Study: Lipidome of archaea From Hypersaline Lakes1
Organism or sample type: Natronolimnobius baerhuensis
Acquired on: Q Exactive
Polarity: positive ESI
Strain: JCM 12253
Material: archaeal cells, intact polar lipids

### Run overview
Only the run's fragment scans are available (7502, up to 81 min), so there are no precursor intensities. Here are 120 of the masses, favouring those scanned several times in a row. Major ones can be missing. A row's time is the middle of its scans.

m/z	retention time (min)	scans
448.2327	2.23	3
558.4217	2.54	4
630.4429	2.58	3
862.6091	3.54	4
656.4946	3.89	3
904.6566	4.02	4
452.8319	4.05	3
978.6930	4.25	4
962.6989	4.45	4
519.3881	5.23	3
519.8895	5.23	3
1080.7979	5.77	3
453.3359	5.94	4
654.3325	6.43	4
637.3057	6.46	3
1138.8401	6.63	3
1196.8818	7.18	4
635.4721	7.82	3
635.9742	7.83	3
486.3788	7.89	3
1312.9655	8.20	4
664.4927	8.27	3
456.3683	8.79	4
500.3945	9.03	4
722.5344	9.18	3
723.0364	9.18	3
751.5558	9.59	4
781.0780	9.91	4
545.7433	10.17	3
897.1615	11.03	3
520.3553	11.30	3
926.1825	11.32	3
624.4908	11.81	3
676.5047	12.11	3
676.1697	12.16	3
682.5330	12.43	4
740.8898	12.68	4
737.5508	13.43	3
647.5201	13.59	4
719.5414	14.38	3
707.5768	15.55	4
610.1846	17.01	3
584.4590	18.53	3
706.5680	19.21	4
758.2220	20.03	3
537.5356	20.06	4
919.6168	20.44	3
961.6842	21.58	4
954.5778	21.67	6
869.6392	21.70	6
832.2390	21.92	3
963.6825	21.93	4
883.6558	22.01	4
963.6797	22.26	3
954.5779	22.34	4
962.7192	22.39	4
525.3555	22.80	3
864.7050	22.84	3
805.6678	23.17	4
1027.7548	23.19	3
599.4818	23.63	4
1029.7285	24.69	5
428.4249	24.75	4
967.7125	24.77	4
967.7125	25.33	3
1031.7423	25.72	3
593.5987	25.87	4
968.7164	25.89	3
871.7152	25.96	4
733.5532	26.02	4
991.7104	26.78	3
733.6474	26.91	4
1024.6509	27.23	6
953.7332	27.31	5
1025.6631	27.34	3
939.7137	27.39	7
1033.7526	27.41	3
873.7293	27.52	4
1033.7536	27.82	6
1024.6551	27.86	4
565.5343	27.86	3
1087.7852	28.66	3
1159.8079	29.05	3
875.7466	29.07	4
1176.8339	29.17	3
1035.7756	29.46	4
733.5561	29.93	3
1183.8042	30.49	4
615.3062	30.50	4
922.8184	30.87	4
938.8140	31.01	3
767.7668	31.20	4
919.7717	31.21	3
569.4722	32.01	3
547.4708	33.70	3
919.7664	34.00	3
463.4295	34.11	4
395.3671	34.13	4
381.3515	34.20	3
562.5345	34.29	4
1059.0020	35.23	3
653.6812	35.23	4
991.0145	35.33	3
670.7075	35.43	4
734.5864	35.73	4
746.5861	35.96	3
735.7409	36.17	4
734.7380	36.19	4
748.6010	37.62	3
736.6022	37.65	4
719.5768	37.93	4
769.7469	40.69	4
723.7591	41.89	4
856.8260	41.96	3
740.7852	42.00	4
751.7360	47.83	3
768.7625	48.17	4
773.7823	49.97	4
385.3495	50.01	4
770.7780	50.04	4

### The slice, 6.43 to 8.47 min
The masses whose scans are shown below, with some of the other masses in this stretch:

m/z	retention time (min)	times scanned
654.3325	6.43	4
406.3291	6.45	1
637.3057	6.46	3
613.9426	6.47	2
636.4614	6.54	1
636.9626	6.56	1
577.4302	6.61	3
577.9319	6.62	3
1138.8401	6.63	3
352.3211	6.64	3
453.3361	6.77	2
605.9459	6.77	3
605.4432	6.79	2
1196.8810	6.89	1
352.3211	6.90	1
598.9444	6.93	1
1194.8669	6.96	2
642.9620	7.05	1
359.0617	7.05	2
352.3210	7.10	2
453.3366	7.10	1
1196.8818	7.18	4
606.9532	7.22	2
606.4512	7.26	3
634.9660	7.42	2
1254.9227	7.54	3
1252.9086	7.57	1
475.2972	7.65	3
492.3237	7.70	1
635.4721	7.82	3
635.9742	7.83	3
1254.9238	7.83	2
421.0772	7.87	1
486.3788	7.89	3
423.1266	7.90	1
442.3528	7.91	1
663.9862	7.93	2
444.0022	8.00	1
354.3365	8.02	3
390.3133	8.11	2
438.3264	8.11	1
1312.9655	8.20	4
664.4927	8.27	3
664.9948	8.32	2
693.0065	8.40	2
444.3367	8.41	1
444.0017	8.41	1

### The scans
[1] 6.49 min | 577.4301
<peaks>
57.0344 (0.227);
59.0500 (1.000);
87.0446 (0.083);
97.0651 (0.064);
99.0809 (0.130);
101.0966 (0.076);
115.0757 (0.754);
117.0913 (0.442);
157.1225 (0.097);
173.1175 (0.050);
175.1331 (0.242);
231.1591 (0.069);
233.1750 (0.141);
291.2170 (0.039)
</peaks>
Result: Low-mass fragments fit 157.1225 C9H17O2+, 117.0913 C6H13O2+, 115.0757 C6H11O2+, 101.0966 C6H13O+, 99.0809 C6H11O+, 97.0651 C6H9O+, 87.0446 C4H7O2+.

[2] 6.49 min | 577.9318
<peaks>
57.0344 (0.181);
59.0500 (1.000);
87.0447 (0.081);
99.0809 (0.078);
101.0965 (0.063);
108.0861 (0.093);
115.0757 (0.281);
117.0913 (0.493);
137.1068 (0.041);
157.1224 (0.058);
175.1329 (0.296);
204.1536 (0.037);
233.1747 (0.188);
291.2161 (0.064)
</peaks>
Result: Low-mass fragments fit 117.0913 C6H13O2+, 115.0757 C6H11O2+, 101.0965 C6H13O+, 99.0809 C6H11O+, 87.0447 C4H7O2+.

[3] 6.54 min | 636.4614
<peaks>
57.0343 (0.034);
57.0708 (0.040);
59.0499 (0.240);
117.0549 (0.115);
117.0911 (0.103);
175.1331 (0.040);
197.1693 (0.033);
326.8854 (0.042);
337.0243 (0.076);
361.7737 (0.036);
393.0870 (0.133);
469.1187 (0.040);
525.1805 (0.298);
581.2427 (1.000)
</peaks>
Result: Low-mass fragments fit 117.0911 C6H13O2+, 117.0549 C5H9O3+, 59.0499 C3H7O+.

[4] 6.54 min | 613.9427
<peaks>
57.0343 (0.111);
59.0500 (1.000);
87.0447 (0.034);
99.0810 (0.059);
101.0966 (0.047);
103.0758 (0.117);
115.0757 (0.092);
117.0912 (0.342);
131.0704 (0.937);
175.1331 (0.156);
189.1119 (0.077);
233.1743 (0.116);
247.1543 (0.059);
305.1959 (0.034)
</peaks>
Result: Low-mass fragments fit 131.0704 C6H11O3+, 117.0912 C6H13O2+, 115.0757 C6H11O2+, 103.0758 C5H11O2+, 99.0810 C6H11O+.

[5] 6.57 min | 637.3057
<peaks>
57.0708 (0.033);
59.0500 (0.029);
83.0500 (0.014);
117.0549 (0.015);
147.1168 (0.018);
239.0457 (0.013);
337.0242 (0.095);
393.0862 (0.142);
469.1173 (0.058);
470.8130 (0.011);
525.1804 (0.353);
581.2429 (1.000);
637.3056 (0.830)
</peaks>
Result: Tentative composition C33H51O8P2+. This ion alone may not settle the call.

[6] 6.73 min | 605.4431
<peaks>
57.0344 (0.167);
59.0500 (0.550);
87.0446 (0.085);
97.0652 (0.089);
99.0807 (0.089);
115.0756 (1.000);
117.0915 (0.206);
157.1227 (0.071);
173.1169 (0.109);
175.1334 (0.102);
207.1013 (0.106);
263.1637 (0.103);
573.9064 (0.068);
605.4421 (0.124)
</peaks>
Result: Low-mass fragments fit 157.1227 C9H17O2+, 117.0915 C6H13O2+, 115.0756 C6H11O2+, 99.0807 C6H11O+, 97.0652 C6H9O+, 87.0446 C4H7O2+.

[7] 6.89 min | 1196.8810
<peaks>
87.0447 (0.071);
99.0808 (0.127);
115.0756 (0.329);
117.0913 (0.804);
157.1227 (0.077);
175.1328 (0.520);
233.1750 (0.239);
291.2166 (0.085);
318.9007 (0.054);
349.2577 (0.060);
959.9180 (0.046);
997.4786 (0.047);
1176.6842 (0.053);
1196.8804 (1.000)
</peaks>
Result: Ion C60H126NO21+, likely [M+NH4]+ of C60H122O21; structure open.
Ranked candidates for C60H122O21 [M+NH4]+:
  CC(O)COC(C)COC(C)COC(C)COC(C)COC(C)COC(C)COC(C)COC(C)COC(C)COC(C)COC(C)COC(C)COC(C)COC(C)COC(C)COC(C)COC(C)COC(C)COC(C)CO, p=48%
  something else, p=52%
Annotated peaks:
  87.0447: C4H7O2+
  99.0808: C6H11O+
  115.0756: C6H11O2+
  117.0913: C6H13O2+
  157.1227: C9H17O2+
  175.1328: C9H19O3+
  233.1750: C12H25O4+
  1196.8804: C60H126NO21+ (precursor)

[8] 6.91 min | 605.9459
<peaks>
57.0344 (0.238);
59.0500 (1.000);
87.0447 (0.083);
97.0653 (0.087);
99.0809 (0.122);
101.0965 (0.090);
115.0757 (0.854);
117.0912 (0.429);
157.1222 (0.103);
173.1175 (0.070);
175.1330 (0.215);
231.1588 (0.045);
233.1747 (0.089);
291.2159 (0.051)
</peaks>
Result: Low-mass fragments fit 117.0912 C6H13O2+, 115.0757 C6H11O2+, 101.0965 C6H13O+, 99.0809 C6H11O+, 97.0653 C6H9O+, 87.0447 C4H7O2+.

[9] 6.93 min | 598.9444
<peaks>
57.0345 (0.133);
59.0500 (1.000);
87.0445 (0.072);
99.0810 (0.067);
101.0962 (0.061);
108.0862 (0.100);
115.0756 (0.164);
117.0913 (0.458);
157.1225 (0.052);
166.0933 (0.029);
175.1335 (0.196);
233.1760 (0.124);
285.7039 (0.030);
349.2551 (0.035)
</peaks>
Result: Low-mass fragments fit 157.1225 C9H17O2+, 117.0913 C6H13O2+, 115.0756 C6H11O2+, 101.0962 C6H13O+, 99.0810 C6H11O+, 87.0445 C4H7O2+.

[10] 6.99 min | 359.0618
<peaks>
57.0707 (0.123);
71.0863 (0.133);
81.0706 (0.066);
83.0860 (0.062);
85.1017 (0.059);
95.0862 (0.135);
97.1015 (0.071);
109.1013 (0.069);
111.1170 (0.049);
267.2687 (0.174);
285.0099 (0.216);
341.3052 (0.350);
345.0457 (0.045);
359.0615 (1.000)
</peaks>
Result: Low-mass fragments fit 111.1170 C8H15+, 109.1013 C8H13+, 97.1015 C7H13+, 95.0862 C7H11+, 85.1017 C6H13+, 83.0860 C6H11+, 81.0706 C6H9+, 71.0863 C5H11+, 57.0707 C4H9+.

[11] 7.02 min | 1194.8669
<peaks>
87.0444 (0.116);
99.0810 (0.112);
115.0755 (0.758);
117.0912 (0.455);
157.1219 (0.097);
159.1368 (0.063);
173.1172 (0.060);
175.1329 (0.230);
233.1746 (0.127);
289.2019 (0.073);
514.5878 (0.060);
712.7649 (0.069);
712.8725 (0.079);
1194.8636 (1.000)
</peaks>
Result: Low-mass fragments fit 117.0912 C6H13O2+, 115.0755 C6H11O2+, 99.0810 C6H11O+, 87.0444 C4H7O2+.

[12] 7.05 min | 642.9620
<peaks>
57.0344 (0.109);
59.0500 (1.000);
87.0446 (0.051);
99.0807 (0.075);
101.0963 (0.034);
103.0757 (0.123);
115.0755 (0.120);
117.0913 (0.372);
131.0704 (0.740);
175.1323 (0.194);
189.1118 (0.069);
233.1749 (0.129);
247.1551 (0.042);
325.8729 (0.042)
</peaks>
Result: Low-mass fragments fit 131.0704 C6H11O3+, 117.0913 C6H13O2+, 115.0755 C6H11O2+, 103.0757 C5H11O2+, 99.0807 C6H11O+, 87.0446 C4H7O2+.

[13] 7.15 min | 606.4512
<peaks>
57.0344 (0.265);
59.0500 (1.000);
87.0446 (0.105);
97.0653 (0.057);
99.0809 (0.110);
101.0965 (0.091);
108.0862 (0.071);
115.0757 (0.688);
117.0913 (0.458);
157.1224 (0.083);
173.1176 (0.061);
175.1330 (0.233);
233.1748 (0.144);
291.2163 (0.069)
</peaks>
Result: Low-mass fragments fit 173.1176 C9H17O3+, 117.0913 C6H13O2+, 115.0757 C6H11O2+, 101.0965 C6H13O+, 99.0809 C6H11O+, 97.0653 C6H9O+, 87.0446 C4H7O2+.

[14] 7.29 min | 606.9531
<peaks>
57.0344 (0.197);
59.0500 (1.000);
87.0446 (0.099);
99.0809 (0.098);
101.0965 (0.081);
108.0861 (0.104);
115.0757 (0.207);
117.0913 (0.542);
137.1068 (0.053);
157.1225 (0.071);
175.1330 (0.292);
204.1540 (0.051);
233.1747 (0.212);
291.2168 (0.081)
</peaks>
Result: Low-mass fragments fit 157.1225 C9H17O2+, 117.0913 C6H13O2+, 115.0757 C6H11O2+, 101.0965 C6H13O+, 99.0809 C6H11O+, 87.0446 C4H7O2+.

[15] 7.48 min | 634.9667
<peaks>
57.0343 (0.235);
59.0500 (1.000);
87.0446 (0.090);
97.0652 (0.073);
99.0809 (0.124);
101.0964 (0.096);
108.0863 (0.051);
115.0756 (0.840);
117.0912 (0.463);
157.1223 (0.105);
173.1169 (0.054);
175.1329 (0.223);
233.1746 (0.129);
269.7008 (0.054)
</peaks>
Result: Low-mass fragments fit 117.0912 C6H13O2+, 115.0756 C6H11O2+, 101.0964 C6H13O+, 99.0809 C6H11O+, 97.0652 C6H9O+, 87.0446 C4H7O2+.

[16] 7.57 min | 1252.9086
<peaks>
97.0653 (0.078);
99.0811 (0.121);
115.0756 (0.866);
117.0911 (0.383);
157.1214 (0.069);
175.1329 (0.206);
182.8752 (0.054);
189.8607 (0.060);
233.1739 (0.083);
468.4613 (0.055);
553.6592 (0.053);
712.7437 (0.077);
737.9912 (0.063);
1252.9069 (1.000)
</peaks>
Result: Low-mass fragments fit 117.0911 C6H13O2+, 115.0756 C6H11O2+, 99.0811 C6H11O+, 97.0653 C6H9O+.

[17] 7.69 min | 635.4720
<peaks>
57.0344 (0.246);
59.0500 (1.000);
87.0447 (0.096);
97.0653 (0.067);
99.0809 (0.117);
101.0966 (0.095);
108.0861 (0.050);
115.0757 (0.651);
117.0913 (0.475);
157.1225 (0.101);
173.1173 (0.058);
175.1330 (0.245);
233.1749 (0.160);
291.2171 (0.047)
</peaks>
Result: Low-mass fragments fit 157.1225 C9H17O2+, 117.0913 C6H13O2+, 115.0757 C6H11O2+, 101.0966 C6H13O+, 99.0809 C6H11O+, 97.0653 C6H9O+, 87.0447 C4H7O2+.

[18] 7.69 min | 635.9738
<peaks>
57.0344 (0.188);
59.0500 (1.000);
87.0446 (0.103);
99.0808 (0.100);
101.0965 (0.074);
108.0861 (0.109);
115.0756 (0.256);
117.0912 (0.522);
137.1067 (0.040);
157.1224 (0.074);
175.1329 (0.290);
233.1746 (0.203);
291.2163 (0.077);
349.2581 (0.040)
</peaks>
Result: Low-mass fragments fit 117.0912 C6H13O2+, 115.0756 C6H11O2+, 101.0965 C6H13O+, 99.0808 C6H11O+, 87.0446 C4H7O2+.

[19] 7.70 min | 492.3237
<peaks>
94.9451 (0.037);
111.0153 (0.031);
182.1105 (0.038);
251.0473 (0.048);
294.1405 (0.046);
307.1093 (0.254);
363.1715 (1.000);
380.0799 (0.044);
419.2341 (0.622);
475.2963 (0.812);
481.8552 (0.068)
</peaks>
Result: The ion is C28H47NO4P+. This ion alone may not settle the call.

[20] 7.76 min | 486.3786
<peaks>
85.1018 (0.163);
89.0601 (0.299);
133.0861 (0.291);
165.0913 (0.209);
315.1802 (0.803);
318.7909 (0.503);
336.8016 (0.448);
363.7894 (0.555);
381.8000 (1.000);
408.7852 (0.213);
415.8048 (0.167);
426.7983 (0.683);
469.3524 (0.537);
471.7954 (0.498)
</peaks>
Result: Ion C27H52NO6+, likely [M+NH4]+ of C27H48O6; structure open. Much of the strong signal is not assigned to this ion.

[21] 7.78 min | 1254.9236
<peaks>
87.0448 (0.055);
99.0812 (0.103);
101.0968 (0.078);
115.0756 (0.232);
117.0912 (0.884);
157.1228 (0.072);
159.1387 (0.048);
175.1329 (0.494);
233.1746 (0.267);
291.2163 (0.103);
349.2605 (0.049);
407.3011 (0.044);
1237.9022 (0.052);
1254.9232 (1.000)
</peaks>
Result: [M+NH4]+ of C63H128O22, probably CC(O)COC(C)COC(C)COC(C)COC(C)COC(C)COC(C)COC(C)COC(C)COC(C)COC(C)COC(C)COC(C)COC(C)COC(C)COC(C)COC(C)COC(C)COC(C)COC(C)COC(C)CO.
Ranked candidates for C63H128O22 [M+NH4]+:
  CC(O)COC(C)COC(C)COC(C)COC(C)COC(C)COC(C)COC(C)COC(C)COC(C)COC(C)COC(C)COC(C)COC(C)COC(C)COC(C)COC(C)COC(C)COC(C)COC(C)COC(C)CO, p=72%
  something else, p=28%
Annotated peaks:
  87.0448: C4H7O2+
  99.0812: C6H11O+
  101.0968: C6H13O+
  115.0756: C6H11O2+
  117.0912: C6H13O2+
  157.1228: C9H17O2+
  159.1387: C9H19O2+
  175.1329: C9H19O3+
  349.2605: C18H37O6+
  407.3011: C21H43O7+
  1237.9022: C63H129O22+ loss of NH3
  1254.9232: C63H132NO22+ (precursor)

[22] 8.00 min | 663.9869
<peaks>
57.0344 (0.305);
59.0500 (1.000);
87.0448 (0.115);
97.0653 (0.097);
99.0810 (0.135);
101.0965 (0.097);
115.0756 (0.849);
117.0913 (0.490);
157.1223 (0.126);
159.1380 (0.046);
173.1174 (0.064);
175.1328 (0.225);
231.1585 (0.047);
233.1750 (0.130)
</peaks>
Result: Low-mass fragments fit 117.0913 C6H13O2+, 115.0756 C6H11O2+, 101.0965 C6H13O+, 99.0810 C6H11O+, 97.0653 C6H9O+, 87.0448 C4H7O2+.

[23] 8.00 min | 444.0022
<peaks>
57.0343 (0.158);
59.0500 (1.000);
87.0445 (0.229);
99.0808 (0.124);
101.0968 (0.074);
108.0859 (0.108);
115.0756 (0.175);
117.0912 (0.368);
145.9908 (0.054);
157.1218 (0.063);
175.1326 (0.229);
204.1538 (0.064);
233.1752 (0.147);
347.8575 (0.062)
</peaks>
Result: Low-mass fragments fit 117.0912 C6H13O2+, 115.0756 C6H11O2+, 101.0968 C6H13O+, 99.0808 C6H11O+, 87.0445 C4H7O2+.

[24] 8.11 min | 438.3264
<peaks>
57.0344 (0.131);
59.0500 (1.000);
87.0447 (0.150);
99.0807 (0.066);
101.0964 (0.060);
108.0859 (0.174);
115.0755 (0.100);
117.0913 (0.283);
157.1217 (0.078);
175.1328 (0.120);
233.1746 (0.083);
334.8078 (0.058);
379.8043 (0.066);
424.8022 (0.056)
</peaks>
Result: Low-mass fragments fit 117.0913 C6H13O2+, 115.0755 C6H11O2+, 101.0964 C6H13O+, 99.0807 C6H11O+, 87.0447 C4H7O2+.

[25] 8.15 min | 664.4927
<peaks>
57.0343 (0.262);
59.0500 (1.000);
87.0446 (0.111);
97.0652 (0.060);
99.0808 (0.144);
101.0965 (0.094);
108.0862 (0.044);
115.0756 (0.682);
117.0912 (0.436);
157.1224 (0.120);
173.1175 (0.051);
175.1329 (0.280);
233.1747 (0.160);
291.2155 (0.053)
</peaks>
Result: Low-mass fragments fit 117.0912 C6H13O2+, 115.0756 C6H11O2+, 101.0965 C6H13O+, 99.0808 C6H11O+, 97.0652 C6H9O+, 87.0446 C4H7O2+.

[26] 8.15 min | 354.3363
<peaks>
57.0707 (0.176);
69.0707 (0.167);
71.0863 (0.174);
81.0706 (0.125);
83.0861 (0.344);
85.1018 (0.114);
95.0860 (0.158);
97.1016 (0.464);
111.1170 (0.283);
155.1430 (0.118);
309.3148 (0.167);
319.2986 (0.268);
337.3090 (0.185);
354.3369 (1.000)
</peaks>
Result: The ion is C22H44NO2+.
Annotated peaks:
  57.0707: C4H9+
  69.0707: C5H9+
  71.0863: C5H11+
  81.0706: C6H9+
  83.0861: C6H11+
  85.1018: C6H13+
  95.0860: C7H11+
  97.1016: C7H13+
  111.1170: C8H15+
  155.1430: C10H19O+
  354.3369: C22H44NO2+ (precursor)

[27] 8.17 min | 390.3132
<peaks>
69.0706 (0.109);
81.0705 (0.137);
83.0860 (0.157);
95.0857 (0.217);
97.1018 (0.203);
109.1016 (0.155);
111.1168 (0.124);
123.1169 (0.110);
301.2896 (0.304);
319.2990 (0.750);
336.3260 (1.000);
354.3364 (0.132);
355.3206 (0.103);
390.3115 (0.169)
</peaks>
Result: Low-mass fragments fit 123.1169 C9H15+, 111.1168 C8H15+, 109.1016 C8H13+, 97.1018 C7H13+, 95.0857 C7H11+, 83.0860 C6H11+, 81.0705 C6H9+, 69.0706 C5H9+.

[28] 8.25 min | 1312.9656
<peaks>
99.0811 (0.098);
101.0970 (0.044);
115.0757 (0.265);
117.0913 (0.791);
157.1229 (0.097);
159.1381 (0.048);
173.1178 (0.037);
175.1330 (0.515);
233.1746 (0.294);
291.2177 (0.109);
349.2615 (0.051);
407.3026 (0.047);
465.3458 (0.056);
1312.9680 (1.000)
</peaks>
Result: Tentatively CC(O)COC(C)COC(C)COC(C)COC(C)COC(C)COC(C)COC(C)COC(C)COC(C)COC(C)COC(C)COC(C)COC(C)COC(C)COC(C)COC(C)COC(C)COC(C)COC(C)COC(C)COC(C)CO (C66H134O23, [M+NH4]+).
Ranked candidates for C66H134O23 [M+NH4]+:
  CC(O)COC(C)COC(C)COC(C)COC(C)COC(C)COC(C)COC(C)COC(C)COC(C)COC(C)COC(C)COC(C)COC(C)COC(C)COC(C)COC(C)COC(C)COC(C)COC(C)COC(C)COC(C)CO, p=61%
  something else, p=39%
Annotated peaks:
  99.0811: C6H11O+
  101.0970: C6H13O+
  115.0757: C6H11O2+
  117.0913: C6H13O2+
  157.1229: C9H17O2+
  159.1381: C9H19O2+
  173.1178: C9H17O3+
  175.1330: C9H19O3+
  291.2177: C15H31O5+
  407.3026: C21H43O7+
  465.3458: C24H49O8+
  1312.9680: C66H138NO23+ (precursor)

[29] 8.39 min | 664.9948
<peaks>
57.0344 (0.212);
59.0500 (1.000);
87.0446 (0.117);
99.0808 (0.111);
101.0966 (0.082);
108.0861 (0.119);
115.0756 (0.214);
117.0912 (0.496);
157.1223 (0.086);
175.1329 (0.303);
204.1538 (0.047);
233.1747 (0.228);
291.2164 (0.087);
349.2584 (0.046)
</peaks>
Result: Low-mass fragments fit 117.0912 C6H13O2+, 115.0756 C6H11O2+, 101.0966 C6H13O+, 99.0808 C6H11O+, 87.0446 C4H7O2+.

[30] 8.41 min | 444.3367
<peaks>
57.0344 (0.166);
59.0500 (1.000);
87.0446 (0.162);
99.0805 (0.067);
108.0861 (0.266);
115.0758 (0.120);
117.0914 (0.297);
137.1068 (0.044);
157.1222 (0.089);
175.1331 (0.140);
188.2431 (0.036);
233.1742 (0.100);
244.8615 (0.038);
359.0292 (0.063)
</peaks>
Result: Low-mass fragments fit 117.0914 C6H13O2+, 115.0758 C6H11O2+, 99.0805 C6H11O+, 87.0446 C4H7O2+.

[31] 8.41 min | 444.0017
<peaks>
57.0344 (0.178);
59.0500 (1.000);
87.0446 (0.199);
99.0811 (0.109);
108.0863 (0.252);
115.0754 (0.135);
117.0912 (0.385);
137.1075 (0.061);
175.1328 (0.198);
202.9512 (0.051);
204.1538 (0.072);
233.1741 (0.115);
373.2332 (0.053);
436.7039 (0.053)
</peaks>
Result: Low-mass fragments fit 137.1075 C8H13N2+, 117.0912 C6H13O2+, 115.0754 C6H11O2+, 99.0811 C6H11O+, 87.0446 C4H7O2+.

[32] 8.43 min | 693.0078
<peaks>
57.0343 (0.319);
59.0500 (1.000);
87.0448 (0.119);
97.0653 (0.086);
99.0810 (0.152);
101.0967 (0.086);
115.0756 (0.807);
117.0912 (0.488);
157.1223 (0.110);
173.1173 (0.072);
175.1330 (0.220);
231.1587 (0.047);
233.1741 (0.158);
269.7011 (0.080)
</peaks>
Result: Low-mass fragments fit 117.0912 C6H13O2+, 115.0756 C6H11O2+, 101.0967 C6H13O+, 99.0810 C6H11O+, 97.0653 C6H9O+, 87.0448 C4H7O2+.

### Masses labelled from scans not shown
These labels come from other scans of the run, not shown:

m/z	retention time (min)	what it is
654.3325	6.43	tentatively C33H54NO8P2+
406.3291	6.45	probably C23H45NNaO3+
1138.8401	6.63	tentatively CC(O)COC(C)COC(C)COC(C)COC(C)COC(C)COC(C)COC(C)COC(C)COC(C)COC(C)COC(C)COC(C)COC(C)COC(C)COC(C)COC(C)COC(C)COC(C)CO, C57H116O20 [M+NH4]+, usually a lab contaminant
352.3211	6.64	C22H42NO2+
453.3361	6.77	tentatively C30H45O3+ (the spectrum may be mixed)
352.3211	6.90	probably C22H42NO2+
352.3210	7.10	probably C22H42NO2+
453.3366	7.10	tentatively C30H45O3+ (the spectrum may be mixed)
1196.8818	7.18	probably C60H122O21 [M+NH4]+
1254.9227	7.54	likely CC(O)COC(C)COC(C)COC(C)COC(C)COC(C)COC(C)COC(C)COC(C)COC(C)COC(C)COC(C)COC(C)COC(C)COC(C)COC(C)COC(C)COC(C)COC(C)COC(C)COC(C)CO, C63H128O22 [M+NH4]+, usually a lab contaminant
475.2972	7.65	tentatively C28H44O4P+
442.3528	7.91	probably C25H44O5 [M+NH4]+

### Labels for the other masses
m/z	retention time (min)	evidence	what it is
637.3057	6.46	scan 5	tentatively C33H51O8P2+
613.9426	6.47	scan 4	unknown
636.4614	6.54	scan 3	unknown
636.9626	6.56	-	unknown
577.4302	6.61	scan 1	unknown
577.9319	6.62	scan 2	unknown
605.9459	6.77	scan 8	unknown
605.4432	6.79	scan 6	unknown
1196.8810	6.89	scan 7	probably C60H122O21 [M+NH4]+
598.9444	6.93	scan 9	unknown
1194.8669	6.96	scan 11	unknown
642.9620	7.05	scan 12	unknown
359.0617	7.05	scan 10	unknown
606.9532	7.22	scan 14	unknown
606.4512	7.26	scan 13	unknown
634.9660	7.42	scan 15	unknown
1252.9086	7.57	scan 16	unknown
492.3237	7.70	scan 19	probably C28H47NO4P+
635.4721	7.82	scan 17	unknown
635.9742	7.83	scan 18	unknown
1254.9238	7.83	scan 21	likely CC(O)COC(C)COC(C)COC(C)COC(C)COC(C)COC(C)COC(C)COC(C)COC(C)COC(C)COC(C)COC(C)COC(C)COC(C)COC(C)COC(C)COC(C)COC(C)COC(C)COC(C)CO, C63H128O22 [M+NH4]+, usually a lab contaminant
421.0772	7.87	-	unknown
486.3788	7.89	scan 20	probably C27H48O6 [M+NH4]+ (the spectrum may be mixed)
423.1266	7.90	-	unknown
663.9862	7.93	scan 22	unknown
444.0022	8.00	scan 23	unknown
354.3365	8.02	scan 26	C22H44NO2+
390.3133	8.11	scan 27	unknown
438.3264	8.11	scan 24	unknown
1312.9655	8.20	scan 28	tentatively CC(O)COC(C)COC(C)COC(C)COC(C)COC(C)COC(C)COC(C)COC(C)COC(C)COC(C)COC(C)COC(C)COC(C)COC(C)COC(C)COC(C)COC(C)COC(C)COC(C)COC(C)COC(C)CO, C66H134O23 [M+NH4]+, usually a lab contaminant
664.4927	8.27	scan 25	unknown
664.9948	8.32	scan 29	unknown
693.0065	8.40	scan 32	unknown
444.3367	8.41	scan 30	unknown
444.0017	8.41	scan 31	unknown